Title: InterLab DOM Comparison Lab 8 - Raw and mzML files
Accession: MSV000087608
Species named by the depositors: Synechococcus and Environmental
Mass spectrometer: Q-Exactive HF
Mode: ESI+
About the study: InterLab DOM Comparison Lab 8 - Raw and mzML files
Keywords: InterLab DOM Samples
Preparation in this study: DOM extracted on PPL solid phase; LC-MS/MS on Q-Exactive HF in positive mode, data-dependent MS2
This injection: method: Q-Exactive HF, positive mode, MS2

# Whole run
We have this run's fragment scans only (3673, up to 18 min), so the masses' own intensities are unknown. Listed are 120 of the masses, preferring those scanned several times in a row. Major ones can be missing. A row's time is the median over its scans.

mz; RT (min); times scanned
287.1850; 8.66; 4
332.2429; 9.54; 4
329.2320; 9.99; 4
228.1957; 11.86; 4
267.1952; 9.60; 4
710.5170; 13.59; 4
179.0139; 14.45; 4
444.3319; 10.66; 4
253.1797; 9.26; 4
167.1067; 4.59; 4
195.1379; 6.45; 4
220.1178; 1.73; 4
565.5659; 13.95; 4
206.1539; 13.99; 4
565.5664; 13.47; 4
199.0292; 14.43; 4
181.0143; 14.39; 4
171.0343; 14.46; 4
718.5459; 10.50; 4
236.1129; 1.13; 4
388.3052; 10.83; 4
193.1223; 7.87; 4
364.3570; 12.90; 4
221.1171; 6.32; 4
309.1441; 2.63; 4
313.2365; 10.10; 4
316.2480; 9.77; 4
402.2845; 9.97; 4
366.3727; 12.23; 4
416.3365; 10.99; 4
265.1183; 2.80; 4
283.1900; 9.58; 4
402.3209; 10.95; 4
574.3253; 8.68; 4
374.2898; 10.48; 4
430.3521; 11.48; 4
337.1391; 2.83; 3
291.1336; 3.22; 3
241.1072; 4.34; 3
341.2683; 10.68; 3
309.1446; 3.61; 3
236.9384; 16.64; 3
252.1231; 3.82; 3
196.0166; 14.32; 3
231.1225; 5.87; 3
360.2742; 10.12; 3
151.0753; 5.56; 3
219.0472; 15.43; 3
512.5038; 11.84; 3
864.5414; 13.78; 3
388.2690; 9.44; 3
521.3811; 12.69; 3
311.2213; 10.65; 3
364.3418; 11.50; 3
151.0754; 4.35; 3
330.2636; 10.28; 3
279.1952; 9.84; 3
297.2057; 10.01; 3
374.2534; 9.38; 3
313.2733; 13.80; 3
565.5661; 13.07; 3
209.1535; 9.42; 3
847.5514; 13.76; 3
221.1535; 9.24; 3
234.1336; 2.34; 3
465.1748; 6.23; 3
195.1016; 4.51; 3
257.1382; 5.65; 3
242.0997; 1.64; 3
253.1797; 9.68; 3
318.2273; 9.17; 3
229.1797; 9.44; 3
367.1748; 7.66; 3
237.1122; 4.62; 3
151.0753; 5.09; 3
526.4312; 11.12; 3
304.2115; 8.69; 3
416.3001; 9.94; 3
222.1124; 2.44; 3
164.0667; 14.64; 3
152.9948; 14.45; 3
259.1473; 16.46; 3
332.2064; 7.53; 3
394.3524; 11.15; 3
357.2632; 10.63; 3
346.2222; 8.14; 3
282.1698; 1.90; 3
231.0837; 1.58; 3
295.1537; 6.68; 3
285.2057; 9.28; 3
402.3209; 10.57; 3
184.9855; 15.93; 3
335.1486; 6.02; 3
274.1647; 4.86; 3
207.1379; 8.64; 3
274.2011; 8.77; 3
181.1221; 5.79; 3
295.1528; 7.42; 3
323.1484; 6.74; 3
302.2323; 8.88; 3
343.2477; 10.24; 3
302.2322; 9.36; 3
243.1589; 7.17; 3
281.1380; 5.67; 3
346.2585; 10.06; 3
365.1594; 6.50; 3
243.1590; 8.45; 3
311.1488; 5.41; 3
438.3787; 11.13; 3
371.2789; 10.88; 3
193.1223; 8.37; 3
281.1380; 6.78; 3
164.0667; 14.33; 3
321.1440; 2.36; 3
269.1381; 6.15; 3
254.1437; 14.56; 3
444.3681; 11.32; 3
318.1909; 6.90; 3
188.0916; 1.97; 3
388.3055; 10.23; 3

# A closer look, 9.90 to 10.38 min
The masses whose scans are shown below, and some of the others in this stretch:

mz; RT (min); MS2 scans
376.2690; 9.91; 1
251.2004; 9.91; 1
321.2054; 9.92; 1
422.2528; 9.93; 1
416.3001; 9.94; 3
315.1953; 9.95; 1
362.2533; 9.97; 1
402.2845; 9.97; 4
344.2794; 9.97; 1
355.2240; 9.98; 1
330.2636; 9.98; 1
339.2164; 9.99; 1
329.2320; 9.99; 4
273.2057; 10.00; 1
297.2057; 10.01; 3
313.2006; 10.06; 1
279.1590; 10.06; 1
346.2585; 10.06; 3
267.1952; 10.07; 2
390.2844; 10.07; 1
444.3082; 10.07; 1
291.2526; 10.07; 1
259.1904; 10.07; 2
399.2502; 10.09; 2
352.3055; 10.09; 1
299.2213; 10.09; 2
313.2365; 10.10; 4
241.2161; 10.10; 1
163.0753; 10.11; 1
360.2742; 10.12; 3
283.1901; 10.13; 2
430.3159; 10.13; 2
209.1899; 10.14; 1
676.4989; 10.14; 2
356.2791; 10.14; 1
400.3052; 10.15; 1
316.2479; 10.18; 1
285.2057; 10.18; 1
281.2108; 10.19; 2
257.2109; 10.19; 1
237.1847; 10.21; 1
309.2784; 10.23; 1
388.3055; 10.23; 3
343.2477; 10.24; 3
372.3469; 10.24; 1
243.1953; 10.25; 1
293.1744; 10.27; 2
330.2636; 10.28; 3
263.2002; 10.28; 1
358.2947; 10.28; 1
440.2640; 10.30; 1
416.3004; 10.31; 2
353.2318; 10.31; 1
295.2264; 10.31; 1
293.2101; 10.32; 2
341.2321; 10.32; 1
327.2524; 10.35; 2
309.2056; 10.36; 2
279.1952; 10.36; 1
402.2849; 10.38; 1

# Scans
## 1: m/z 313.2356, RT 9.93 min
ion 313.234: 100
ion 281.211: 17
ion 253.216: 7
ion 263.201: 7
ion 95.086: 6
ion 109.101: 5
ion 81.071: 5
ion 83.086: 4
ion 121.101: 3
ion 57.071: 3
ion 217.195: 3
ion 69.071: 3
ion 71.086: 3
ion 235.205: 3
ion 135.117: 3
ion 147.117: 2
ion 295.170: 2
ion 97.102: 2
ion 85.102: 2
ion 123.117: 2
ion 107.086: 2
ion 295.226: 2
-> Losses from the precursor: H2O to 295.226, CH4O to 281.211, C2H4O2 to 253.216. By mass alone: 135.117 C10H15+, 123.117 C9H15+, 109.101 C8H13+, 107.086 C8H11+, 97.102 C7H13+, 95.086 C7H11+, 85.102 C6H13+, 83.086 C6H11+, 81.071 C6H9+, 69.071 C5H9+. Formula: undetermined. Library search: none.

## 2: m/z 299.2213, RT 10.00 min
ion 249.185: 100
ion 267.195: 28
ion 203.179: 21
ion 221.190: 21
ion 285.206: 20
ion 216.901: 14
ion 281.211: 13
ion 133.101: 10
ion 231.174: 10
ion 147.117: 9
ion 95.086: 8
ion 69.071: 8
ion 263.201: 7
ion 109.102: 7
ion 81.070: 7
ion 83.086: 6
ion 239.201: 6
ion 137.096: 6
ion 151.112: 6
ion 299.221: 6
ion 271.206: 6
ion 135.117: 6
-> Composition C17H31O4+; not identified further. (p = 1.00).
Fragment ions:
  299.221 precursor
  285.206 C16H29O4+ loss of CH2
  281.211 C17H29O3+ loss of H2O
  267.195 C16H27O3+ loss of CH4O
  263.201 C17H27O2+ loss of 2 H2O
  249.185 C16H25O2+
  239.201 C15H27O2+ loss of C2H4O2
  231.174 C16H23O+
  221.190 C15H25O+ loss of C2H6O3
  203.179 C15H23+
  151.112 C10H15O+
  147.117 C11H15+
  137.096 C9H13O+
  135.117 C10H15+
  133.101 C10H13+
  109.102 C8H13+
  95.086 C7H11+
  83.086 C6H11+
  81.070 C6H9+
  69.071 C5H9+

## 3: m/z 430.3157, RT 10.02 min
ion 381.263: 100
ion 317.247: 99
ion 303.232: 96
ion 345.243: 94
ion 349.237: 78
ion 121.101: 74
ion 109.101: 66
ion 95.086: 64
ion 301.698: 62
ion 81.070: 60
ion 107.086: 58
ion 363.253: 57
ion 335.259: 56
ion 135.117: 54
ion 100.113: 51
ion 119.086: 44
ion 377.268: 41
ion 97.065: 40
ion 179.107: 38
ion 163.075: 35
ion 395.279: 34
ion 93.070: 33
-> Composition C23H44NO6+; not identified further. (p = 0.99).
Fragment ions:
  395.279 C23H39O5+ loss of H2O + NH3
  363.253 C22H35O4+
  349.237 C21H33O4+
  345.243 C22H33O3+
  335.259 C21H35O3+
  317.247 C21H33O2+
  303.232 C20H31O2+
  179.107 C11H15O2+
  163.075 C10H11O2+
  135.117 C10H15+
  121.101 C9H13+
  119.086 C9H11+
  109.101 C8H13+
  107.086 C8H11+
  97.065 C6H9O+
  95.086 C7H11+
  93.070 C7H9+
  81.070 C6H9+

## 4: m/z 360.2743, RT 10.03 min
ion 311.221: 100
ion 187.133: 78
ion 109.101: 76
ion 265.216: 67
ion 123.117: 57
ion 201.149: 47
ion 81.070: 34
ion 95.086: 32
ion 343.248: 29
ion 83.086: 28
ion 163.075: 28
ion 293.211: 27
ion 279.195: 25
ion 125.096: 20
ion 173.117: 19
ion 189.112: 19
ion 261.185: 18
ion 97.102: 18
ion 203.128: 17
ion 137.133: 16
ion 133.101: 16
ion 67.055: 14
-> Composition C19H38NO5+; not identified further. (p = 1.00).
Fragment ions:
  343.248 C19H35O5+ loss of NH3
  311.221 C18H31O4+
  265.216 C17H29O2+
  261.185 C17H25O2+
  203.128 C10H19O4+
  201.149 C11H21O3+
  189.112 C9H17O4+
  187.133 C10H19O3+
  173.117 C9H17O3+
  163.075 C10H11O2+
  137.133 C10H17+
  133.101 C10H13+
  125.096 C8H13O+
  123.117 C9H15+
  109.101 C8H13+
  97.102 C7H13+
  95.086 C7H11+
  83.086 C6H11+
  81.070 C6H9+
  67.055 C5H7+

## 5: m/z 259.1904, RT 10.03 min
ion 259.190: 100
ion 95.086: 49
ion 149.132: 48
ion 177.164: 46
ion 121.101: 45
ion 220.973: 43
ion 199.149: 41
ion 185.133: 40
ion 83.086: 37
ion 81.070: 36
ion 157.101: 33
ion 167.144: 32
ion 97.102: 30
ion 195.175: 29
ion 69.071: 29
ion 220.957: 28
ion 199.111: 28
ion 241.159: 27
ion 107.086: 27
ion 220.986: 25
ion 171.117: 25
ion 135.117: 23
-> Tentatively Tetradecanedioic acid, O=C(O)CCCCCCCCCCCCC(=O)O or a related isomer (C14H26O4, [M+H]+). (p = 0.66).
Fragment ions:
  259.190 precursor
  195.175 C13H23O+ loss of CH2O2 + H2O
  177.164 C13H21+
  171.117 C13H15+
  167.144 C11H19O+ loss of C3H8O3
  157.101 C12H13+
  149.132 C11H17+
  135.117 C10H15+
  121.101 C9H13+
  107.086 C8H11+
  97.102 C7H13+
  95.086 C7H11+
  83.086 C6H11+
  81.070 C6H9+
  69.071 C5H9+
Ranked candidates for C14H26O4 [M+H]+:
  Tetradecanedioic acid, O=C(O)CCCCCCCCCCCCC(=O)O: 0.25
  something else: 0.75

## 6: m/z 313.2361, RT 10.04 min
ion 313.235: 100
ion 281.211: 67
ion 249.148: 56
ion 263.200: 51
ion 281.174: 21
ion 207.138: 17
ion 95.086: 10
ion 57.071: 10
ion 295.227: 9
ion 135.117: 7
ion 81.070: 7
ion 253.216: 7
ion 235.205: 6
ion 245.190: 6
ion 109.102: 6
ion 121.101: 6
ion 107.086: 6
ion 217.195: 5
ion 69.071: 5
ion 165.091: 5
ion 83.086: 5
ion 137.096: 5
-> Losses from the precursor: H2O to 295.227, CH4O to 281.211, C2H4O2 to 253.216. By mass alone: 137.096 C9H13O+, 135.117 C10H15+, 121.101 C9H13+, 109.102 C8H13+, 107.086 C8H11+, 95.086 C7H11+, 83.086 C6H11+, 81.070 C6H9+. Formula: undetermined. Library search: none.

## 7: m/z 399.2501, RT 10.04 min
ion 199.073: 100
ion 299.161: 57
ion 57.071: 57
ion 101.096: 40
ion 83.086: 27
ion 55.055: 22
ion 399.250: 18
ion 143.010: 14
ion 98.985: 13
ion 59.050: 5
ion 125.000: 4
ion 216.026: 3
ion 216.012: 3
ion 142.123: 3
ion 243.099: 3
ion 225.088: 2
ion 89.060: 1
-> Best structure, with high confidence: Tri(butoxyethyl)phosphate, CCCCOCCOP(=O)(OCCOCCCC)OCCOCCCC (C18H39O7P, [M+H]+). (p = 0.97). Likely class: Organic phosphoric acids and derivatives.
Fragment ions:
  399.250 precursor
  299.161 C12H28O6P+ (*OP(=O)(OCCOCCCC)OCCOCCCC)
  199.073 C6H16O5P+
  143.010 C2H8O5P+
  101.096 C6H13O+ (*CCOCCCC)
  98.985 H4O4P+
  83.086 C6H11+
  59.050 C3H7O+
  57.071 C4H9+ (*CCCC)
  55.055 C4H7+
Ranked candidates for C18H39O7P [M+H]+:
  Tri(butoxyethyl)phosphate, CCCCOCCOP(=O)(OCCOCCCC)OCCOCCCC: 0.97
  something else: 0.03

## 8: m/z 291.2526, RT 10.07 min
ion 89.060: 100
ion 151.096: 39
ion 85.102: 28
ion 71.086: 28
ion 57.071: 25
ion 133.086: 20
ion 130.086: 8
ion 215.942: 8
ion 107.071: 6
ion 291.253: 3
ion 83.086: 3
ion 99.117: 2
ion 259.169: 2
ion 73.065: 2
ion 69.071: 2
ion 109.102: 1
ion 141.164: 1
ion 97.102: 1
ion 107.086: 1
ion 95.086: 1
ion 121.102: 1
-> Tentatively 2-[2-(2-decoxyethoxy)ethoxy]ethanol, CCCCCCCCCCOCCOCCOCCO or a related isomer (C16H34O4, [M+H]+). (p = 0.53). Likely class: Organooxygen compounds.
Fragment ions:
  291.253 precursor
  151.096 C6H15O4+
  107.071 C4H11O3+
  85.102 C6H13+
  71.086 C5H11+
  57.071 C4H9+

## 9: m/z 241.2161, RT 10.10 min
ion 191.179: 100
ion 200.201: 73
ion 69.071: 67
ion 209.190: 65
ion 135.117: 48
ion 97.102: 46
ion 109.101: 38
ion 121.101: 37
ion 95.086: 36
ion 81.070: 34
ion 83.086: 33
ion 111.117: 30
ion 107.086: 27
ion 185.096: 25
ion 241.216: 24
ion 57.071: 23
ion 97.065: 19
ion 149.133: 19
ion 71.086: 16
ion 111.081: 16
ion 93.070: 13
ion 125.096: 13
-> Likely formula C15H28O2 ([M+H]+, ion C15H29O2+). (p = 0.76). Likely class: Fatty Acyls.
Fragment ions:
  241.216 precursor
  209.190 C14H25O+ loss of CH4O
  191.179 C14H23+
  125.096 C8H13O+
  121.101 C9H13+
  111.117 C8H15+
  111.081 C7H11O+
  109.101 C8H13+
  107.086 C8H11+
  97.102 C7H13+
  97.065 C6H9O+
  95.086 C7H11+
  93.070 C7H9+
  83.086 C6H11+
  81.070 C6H9+
  71.086 C5H11+
  69.071 C5H9+
  57.071 C4H9+

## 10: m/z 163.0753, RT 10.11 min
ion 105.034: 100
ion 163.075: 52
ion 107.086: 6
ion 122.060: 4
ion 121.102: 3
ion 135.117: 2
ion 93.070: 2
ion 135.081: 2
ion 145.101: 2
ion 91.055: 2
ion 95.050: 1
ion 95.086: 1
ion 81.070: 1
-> Composition C10H11O2+; not identified further. (p = 1.00).
Fragment ions:
  163.075 precursor
  107.086 C8H11+ loss of C2O2
  105.034 C7H5O+ loss of C3H6O

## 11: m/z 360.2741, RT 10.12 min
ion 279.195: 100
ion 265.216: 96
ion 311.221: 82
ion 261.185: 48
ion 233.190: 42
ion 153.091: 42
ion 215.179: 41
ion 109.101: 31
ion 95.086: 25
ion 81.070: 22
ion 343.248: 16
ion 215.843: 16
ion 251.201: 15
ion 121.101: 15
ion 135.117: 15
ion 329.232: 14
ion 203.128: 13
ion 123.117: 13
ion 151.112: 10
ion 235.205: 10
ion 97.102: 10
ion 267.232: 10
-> Composition C19H38NO5+; not identified further. (p = 1.00).
Fragment ions:
  343.248 C19H35O5+ loss of NH3
  329.232 C18H33O5+ loss of CH5N
  311.221 C18H31O4+
  279.195 C17H27O3+
  267.232 C17H31O2+ loss of C2H7NO3
  265.216 C17H29O2+
  261.185 C17H25O2+
  251.201 C16H27O2+
  235.205 C16H27O+
  233.190 C16H25O+
  215.179 C16H23+
  203.128 C10H19O4+
  153.091 C9H13O2+
  151.112 C10H15O+
  135.117 C10H15+
  123.117 C9H15+
  121.101 C9H13+
  109.101 C8H13+
  97.102 C7H13+
  95.086 C7H11+
  81.070 C6H9+

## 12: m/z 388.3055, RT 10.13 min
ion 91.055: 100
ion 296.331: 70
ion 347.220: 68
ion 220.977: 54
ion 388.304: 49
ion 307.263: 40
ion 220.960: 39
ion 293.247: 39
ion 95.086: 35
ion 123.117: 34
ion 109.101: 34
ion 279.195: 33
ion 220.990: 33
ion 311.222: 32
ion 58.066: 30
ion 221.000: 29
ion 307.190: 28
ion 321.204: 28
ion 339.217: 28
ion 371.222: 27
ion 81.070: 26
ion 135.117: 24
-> Ion formula probably C21H42NO5+. A better scan would help confirm this. (p = 0.77).
Fragment ions:
  388.304 precursor
  311.222 C18H31O4+
  307.263 C20H35O2+
  135.117 C10H15+
  123.117 C9H15+
  109.101 C8H13+
  95.086 C7H11+
  91.055 C7H7+
  81.070 C6H9+

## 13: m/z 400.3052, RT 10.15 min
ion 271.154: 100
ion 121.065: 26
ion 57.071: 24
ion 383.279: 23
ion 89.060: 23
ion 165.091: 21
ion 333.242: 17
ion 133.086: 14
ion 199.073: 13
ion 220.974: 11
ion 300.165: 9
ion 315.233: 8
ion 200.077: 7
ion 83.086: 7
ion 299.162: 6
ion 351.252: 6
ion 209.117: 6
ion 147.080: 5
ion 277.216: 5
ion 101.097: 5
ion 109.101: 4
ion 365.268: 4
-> Likely Triton X-45(n=4), CC(C)(C)CC(C)(C)c1ccc(OCCOCCOCCOCCO)cc1 (C22H38O5, [M+NH4]+). (p = 0.75). Likely class: Benzene and substituted derivatives.
Fragment ions:
  383.279 C22H39O5+ loss of NH3
  333.242 C21H33O3+
  315.233 C21H31O2+
  271.154 C14H23O5+ (*c1ccc(OCCOCCOCCOCCO)cc1)
  209.117 C12H17O3+
  165.091 C10H13O2+
  147.080 C10H11O+
  121.065 C8H9O+
  109.101 C8H13+
  101.097 C6H13O+
  83.086 C6H11+
  57.071 C4H9+ (*C(C)(C)C)
Ranked candidates for C22H38O5 [M+NH4]+:
  Triton X-45(n=4), CC(C)(C)CC(C)(C)c1ccc(OCCOCCOCCOCCO)cc1: 0.75
  something else: 0.25

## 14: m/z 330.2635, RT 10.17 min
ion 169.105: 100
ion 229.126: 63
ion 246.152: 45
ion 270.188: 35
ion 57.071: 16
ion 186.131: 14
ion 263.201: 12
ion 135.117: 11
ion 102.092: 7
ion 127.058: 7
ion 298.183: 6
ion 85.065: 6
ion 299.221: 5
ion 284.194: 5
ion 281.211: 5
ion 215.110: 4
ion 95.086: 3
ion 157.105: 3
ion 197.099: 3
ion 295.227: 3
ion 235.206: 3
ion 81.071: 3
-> Ion formula probably C18H36NO4+. Some main peaks are unassigned, so the spectrum may be mixed.

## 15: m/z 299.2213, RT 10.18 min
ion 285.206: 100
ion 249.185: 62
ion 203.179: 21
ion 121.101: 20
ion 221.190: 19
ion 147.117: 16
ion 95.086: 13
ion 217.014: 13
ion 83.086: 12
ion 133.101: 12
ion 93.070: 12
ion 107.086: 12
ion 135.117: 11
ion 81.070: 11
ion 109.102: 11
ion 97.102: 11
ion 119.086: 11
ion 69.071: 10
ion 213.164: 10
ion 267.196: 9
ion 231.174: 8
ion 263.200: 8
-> Composition C17H31O4+; not identified further. (p = 1.00).
Fragment ions:
  285.206 C16H29O4+ loss of CH2
  267.196 C16H27O3+ loss of CH4O
  263.200 C17H27O2+ loss of 2 H2O
  249.185 C16H25O2+
  231.174 C16H23O+
  221.190 C15H25O+ loss of C2H6O3
  213.164 C16H21+
  203.179 C15H23+
  147.117 C11H15+
  135.117 C10H15+
  133.101 C10H13+
  121.101 C9H13+
  119.086 C9H11+
  109.102 C8H13+
  107.086 C8H11+
  97.102 C7H13+
  95.086 C7H11+
  93.070 C7H9+
  83.086 C6H11+
  81.070 C6H9+
  69.071 C5H9+

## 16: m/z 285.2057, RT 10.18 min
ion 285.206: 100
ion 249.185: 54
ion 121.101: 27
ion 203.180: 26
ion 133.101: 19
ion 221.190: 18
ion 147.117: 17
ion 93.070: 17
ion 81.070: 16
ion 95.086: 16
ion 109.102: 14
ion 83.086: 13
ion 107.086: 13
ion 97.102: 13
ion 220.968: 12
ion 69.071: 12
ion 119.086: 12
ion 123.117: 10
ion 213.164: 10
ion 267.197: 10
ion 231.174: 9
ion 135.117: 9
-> Composition C16H29O4+; not identified further. (p = 1.00).
Fragment ions:
  285.206 precursor
  267.197 C16H27O3+ loss of H2O
  249.185 C16H25O2+ loss of 2 H2O
  231.174 C16H23O+ loss of 3 H2O
  221.190 C15H25O+ loss of CH2O2 + H2O
  213.164 C16H21+
  203.180 C15H23+
  147.117 C11H15+
  135.117 C10H15+
  133.101 C10H13+
  123.117 C9H15+
  121.101 C9H13+
  119.086 C9H11+
  109.102 C8H13+
  107.086 C8H11+
  97.102 C7H13+
  95.086 C7H11+
  93.070 C7H9+
  83.086 C6H11+
  81.070 C6H9+
  69.071 C5H9+

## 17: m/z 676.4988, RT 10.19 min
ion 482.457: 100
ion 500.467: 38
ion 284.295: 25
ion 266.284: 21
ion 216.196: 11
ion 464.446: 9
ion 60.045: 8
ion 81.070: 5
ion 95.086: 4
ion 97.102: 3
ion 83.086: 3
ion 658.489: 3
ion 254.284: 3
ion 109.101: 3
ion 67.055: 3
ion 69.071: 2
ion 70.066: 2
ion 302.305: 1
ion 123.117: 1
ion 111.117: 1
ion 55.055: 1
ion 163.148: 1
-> Likely formula C36H69NO10 ([M+H]+, ion C36H70NO10+). (p = 0.96).
Fragment ions:
  500.467 C30H62NO4+
  482.457 C30H60NO3+
  464.446 C30H58NO2+
  284.295 C18H38NO+
  266.284 C18H36N+
  216.196 C12H26NO2+
  95.086 C7H11+
  81.070 C6H9+
  60.045 C2H6NO+
Ranked candidates for C36H69NO10 [M+H]+:
  CCCCCCCCCCCCCCCC(O)C(COC1OC(C(=O)O)C(O)C(O)C1O)NC(=O)C(O)CCCCCCCCCC (in silico): 0.19
  something else: 0.81

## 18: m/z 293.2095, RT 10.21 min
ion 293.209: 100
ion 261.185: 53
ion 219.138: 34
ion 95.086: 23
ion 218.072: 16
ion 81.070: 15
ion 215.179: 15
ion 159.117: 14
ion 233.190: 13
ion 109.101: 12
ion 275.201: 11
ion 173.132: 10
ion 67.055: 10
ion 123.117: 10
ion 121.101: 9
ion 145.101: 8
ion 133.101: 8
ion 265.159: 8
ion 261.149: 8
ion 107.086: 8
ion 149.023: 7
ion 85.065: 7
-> Losses from the precursor: H2O to 275.201, CH4O to 261.185, C2H4O2 to 233.190. By mass alone: 159.117 C12H15+, 133.101 C10H13+, 123.117 C9H15+, 121.101 C9H13+, 109.101 C8H13+, 107.086 C8H11+, 95.086 C7H11+, 85.065 C5H9O+, 81.070 C6H9+. Formula: undetermined. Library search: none.

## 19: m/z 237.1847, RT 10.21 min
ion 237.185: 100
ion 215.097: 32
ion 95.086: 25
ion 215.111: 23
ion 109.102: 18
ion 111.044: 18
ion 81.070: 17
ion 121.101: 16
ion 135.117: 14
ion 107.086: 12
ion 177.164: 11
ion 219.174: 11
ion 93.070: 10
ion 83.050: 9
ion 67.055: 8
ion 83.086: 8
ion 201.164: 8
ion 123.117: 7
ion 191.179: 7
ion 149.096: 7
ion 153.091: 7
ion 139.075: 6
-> Composition C15H25O2+; not identified further. (p = 1.00).
Fragment ions:
  237.185 precursor
  219.174 C15H23O+ loss of H2O
  201.164 C15H21+ loss of 2 H2O
  191.179 C14H23+ loss of CH2O2
  177.164 C13H21+ loss of C2H4O2
  153.091 C9H13O2+ loss of C6H12
  149.096 C10H13O+ loss of C5H12O
  139.075 C8H11O2+ loss of C7H14
  135.117 C10H15+
  123.117 C9H15+
  121.101 C9H13+
  111.044 C6H7O2+
  109.102 C8H13+
  107.086 C8H11+
  95.086 C7H11+
  93.070 C7H9+
  83.086 C6H11+
  83.050 C5H7O+
  81.070 C6H9+
  67.055 C5H7+

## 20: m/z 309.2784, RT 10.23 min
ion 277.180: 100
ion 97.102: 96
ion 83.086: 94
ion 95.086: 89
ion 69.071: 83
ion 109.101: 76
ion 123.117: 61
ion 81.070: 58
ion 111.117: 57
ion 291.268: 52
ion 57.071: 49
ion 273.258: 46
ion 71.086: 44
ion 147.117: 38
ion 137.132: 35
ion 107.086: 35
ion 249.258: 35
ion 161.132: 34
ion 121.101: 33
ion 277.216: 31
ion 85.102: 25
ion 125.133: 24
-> Composition C20H37O2+; not identified further. (p = 1.00).
Fragment ions:
  273.258 C20H33+ loss of 2 H2O
  249.258 C18H33+ loss of C2H4O2
  161.132 C12H17+
  147.117 C11H15+
  137.132 C10H17+
  125.133 C9H17+
  123.117 C9H15+
  121.101 C9H13+
  111.117 C8H15+
  109.101 C8H13+
  107.086 C8H11+
  97.102 C7H13+
  95.086 C7H11+
  85.102 C6H13+
  83.086 C6H11+
  81.070 C6H9+
  71.086 C5H11+
  69.071 C5H9+
  57.071 C4H9+

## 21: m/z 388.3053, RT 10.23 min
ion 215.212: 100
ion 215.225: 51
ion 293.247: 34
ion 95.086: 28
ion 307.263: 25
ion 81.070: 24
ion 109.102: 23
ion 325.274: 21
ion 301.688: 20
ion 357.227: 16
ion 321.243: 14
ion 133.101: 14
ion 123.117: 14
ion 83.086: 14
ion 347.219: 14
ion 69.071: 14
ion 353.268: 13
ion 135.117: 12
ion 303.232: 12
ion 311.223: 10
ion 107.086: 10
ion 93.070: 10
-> Ion formula probably C21H42NO5+. A better scan would help confirm this. (p = 0.71).
Fragment ions:
  353.268 C21H37O4+ loss of H2O + NH3
  325.274 C20H37O3+ loss of CH5NO2
  321.243 C20H33O3+
  311.223 C18H31O4+
  307.263 C20H35O2+
  303.232 C20H31O2+
  135.117 C10H15+
  133.101 C10H13+
  123.117 C9H15+
  109.102 C8H13+
  107.086 C8H11+
  95.086 C7H11+
  93.070 C7H9+
  83.086 C6H11+
  81.070 C6H9+
  69.071 C5H9+

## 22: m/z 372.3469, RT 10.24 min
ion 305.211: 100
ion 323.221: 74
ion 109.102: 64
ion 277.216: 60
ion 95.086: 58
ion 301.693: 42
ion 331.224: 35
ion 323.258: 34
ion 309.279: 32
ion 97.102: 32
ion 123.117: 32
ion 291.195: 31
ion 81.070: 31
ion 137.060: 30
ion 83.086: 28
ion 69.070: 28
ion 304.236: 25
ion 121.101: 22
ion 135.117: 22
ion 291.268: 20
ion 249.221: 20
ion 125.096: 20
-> Ion formula probably C22H46NO3+.

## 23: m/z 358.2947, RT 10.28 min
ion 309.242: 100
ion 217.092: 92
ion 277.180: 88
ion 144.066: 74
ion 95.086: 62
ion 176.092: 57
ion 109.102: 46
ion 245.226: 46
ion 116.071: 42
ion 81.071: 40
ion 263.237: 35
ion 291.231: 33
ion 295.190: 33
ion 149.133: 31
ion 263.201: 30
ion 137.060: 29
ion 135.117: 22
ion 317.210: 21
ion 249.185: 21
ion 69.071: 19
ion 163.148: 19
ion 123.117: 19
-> Ion formula probably C20H40NO4+. (p = 0.85).
Fragment ions:
  309.242 C19H33O3+
  263.237 C18H31O+
  263.201 C17H27O2+
  245.226 C18H29+
  176.092 C7H14NO4+
  163.148 C12H19+
  149.133 C11H17+
  137.060 C8H9O2+
  135.117 C10H15+
  123.117 C9H15+
  109.102 C8H13+
  95.086 C7H11+
  81.071 C6H9+
  69.071 C5H9+

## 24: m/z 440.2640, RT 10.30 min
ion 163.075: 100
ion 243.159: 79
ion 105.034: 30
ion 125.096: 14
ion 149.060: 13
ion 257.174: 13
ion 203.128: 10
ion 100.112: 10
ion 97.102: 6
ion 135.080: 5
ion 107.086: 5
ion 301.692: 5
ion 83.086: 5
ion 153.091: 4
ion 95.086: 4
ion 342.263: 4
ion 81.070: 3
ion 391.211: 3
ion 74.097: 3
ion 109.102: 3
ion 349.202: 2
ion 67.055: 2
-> Likely formula C23H34O7 ([M+NH4]+, ion C23H38NO7+). (p = 0.89).
Fragment ions:
  257.174 C14H25O4+
  243.159 C13H23O4+
  203.128 C10H19O4+
  163.075 C10H11O2+
  153.091 C9H13O2+
  149.060 C9H9O2+
  135.080 C9H11O+
  125.096 C8H13O+
  107.086 C8H11+
  105.034 C7H5O+
  97.102 C7H13+
  83.086 C6H11+

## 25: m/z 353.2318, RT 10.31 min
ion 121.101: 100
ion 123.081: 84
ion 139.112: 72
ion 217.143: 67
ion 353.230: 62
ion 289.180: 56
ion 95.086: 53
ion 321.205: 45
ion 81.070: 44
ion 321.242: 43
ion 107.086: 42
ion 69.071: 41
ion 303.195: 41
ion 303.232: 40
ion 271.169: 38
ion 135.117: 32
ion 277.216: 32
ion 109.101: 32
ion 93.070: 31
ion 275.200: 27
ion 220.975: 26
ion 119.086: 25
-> Losses from the precursor: CH4O to 321.205. Tentative formulas, best first: C20H33O5+, score 0.72. Under C20H33O5+: peaks explained: 289.180 C18H25O3+, 277.216 C18H29O2+, 271.169 C18H23O2+, 217.143 C11H21O4+, 139.112 C9H15O+, 135.117 C10H15+, 123.081 C8H11O+, 121.101 C9H13+, 119.086 C9H11+, 109.101 C8H13+, 107.086 C8H11+, 95.086 C7H11+, 93.070 C7H9+, 81.070 C6H9+, 69.071 C5H9+. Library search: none.

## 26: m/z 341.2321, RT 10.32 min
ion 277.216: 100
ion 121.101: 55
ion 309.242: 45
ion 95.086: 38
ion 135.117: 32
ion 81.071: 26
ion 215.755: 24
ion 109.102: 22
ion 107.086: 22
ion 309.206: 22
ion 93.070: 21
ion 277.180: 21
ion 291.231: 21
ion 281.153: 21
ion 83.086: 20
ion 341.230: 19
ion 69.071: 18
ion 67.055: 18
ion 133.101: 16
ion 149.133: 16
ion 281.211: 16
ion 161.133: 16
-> Ion formula probably C19H33O5+. (p = 0.84).
Fragment ions:
  341.230 precursor
  309.206 C18H29O4+ loss of CH4O
  281.211 C17H29O3+ loss of C2H4O2
  277.216 C18H29O2+ loss of CH2O2 + H2O
  277.180 C17H25O3+
  161.133 C12H17+
  149.133 C11H17+
  135.117 C10H15+
  133.101 C10H13+
  121.101 C9H13+
  109.102 C8H13+
  107.086 C8H11+
  95.086 C7H11+
  93.070 C7H9+
  83.086 C6H11+
  81.071 C6H9+
  69.071 C5H9+
  67.055 C5H7+

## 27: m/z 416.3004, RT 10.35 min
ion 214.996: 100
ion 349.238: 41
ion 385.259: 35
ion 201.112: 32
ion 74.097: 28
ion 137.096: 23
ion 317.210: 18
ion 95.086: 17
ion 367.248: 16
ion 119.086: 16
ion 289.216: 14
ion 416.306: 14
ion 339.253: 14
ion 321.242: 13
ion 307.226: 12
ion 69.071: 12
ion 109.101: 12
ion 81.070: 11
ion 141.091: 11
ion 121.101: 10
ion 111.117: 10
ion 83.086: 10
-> Ion formula probably C22H42NO6+. (p = 0.82).
Fragment ions:
  416.306 precursor
  385.259 C21H37O6+ loss of CH5N
  367.248 C21H35O5+
  349.238 C21H33O4+
  339.253 C20H35O4+ loss of C2H7NO2
  201.112 C10H17O4+
  141.091 C8H13O2+
  137.096 C9H13O+
  121.101 C9H13+
  119.086 C9H11+
  111.117 C8H15+
  109.101 C8H13+
  95.086 C7H11+
  83.086 C6H11+
  81.070 C6H9+
  69.071 C5H9+

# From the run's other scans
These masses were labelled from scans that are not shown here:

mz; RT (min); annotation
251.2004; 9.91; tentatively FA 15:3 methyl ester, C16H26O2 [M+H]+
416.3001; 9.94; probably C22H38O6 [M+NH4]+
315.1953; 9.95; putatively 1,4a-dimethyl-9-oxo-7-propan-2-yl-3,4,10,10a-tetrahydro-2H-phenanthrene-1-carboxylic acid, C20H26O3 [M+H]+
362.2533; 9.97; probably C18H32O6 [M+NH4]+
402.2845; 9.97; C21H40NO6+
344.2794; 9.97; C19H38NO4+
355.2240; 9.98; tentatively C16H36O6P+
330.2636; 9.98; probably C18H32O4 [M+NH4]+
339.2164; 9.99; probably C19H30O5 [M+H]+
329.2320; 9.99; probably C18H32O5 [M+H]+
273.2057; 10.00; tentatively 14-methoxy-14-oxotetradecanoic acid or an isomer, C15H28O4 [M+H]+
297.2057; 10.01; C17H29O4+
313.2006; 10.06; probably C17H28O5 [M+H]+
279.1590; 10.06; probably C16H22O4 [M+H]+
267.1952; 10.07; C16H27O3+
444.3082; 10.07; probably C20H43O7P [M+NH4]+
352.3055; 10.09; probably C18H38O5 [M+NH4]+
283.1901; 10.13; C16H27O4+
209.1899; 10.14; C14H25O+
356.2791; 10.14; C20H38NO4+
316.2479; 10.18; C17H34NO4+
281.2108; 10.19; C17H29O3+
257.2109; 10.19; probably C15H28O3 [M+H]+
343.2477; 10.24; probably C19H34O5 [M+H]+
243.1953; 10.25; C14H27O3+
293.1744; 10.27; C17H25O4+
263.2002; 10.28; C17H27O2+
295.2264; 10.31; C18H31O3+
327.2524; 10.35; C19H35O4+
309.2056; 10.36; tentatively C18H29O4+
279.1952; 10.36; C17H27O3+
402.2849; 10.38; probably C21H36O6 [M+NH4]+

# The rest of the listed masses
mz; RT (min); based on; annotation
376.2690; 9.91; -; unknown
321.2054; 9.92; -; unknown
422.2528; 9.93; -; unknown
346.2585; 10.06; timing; probably [M+NH4]+ of the molecule that gives 329.2320 (C18H32O5)
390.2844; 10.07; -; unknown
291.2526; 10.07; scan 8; tentatively 2-[2-(2-decoxyethoxy)ethoxy]ethanol or an isomer, C16H34O4 [M+H]+, usually a lab contaminant
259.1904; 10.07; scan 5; tentatively Tetradecanedioic acid or an isomer, C14H26O4 [M+H]+
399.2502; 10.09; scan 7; Tri(butoxyethyl)phosphate, C18H39O7P [M+H]+, usually a lab contaminant
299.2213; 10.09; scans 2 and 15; C17H31O4+
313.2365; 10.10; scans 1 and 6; unknown
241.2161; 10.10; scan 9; probably C15H28O2 [M+H]+
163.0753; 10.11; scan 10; C10H11O2+
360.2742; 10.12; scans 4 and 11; C19H38NO5+
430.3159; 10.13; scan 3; C23H44NO6+
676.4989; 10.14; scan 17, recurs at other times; probably C36H69NO10 [M+H]+ (perhaps background, or a peak's tail)
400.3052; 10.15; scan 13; likely Triton X-45(n=4), C22H38O5 [M+NH4]+, usually a lab contaminant
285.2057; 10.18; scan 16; C16H29O4+
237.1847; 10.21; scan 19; C15H25O2+
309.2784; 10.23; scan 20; C20H37O2+
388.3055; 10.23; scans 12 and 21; tentatively C21H42NO5+
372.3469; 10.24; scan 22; tentatively C22H46NO3+
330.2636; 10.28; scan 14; tentatively C18H36NO4+ (the spectrum may be mixed)
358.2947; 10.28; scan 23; tentatively C20H40NO4+
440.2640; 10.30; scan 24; probably C23H34O7 [M+NH4]+
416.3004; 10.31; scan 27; tentatively C22H42NO6+
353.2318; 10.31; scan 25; unknown
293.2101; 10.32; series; probably a PEG-type polymer or detergent, in a series 44.026 Da apart in neutral mass
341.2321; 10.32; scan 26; tentatively C19H33O5+

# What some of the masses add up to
- At 9.99 min, 2 masses probably come from one molecule, C18H32O5: 329.2320 [M+H]+ and 346.2585 [M+NH4]+.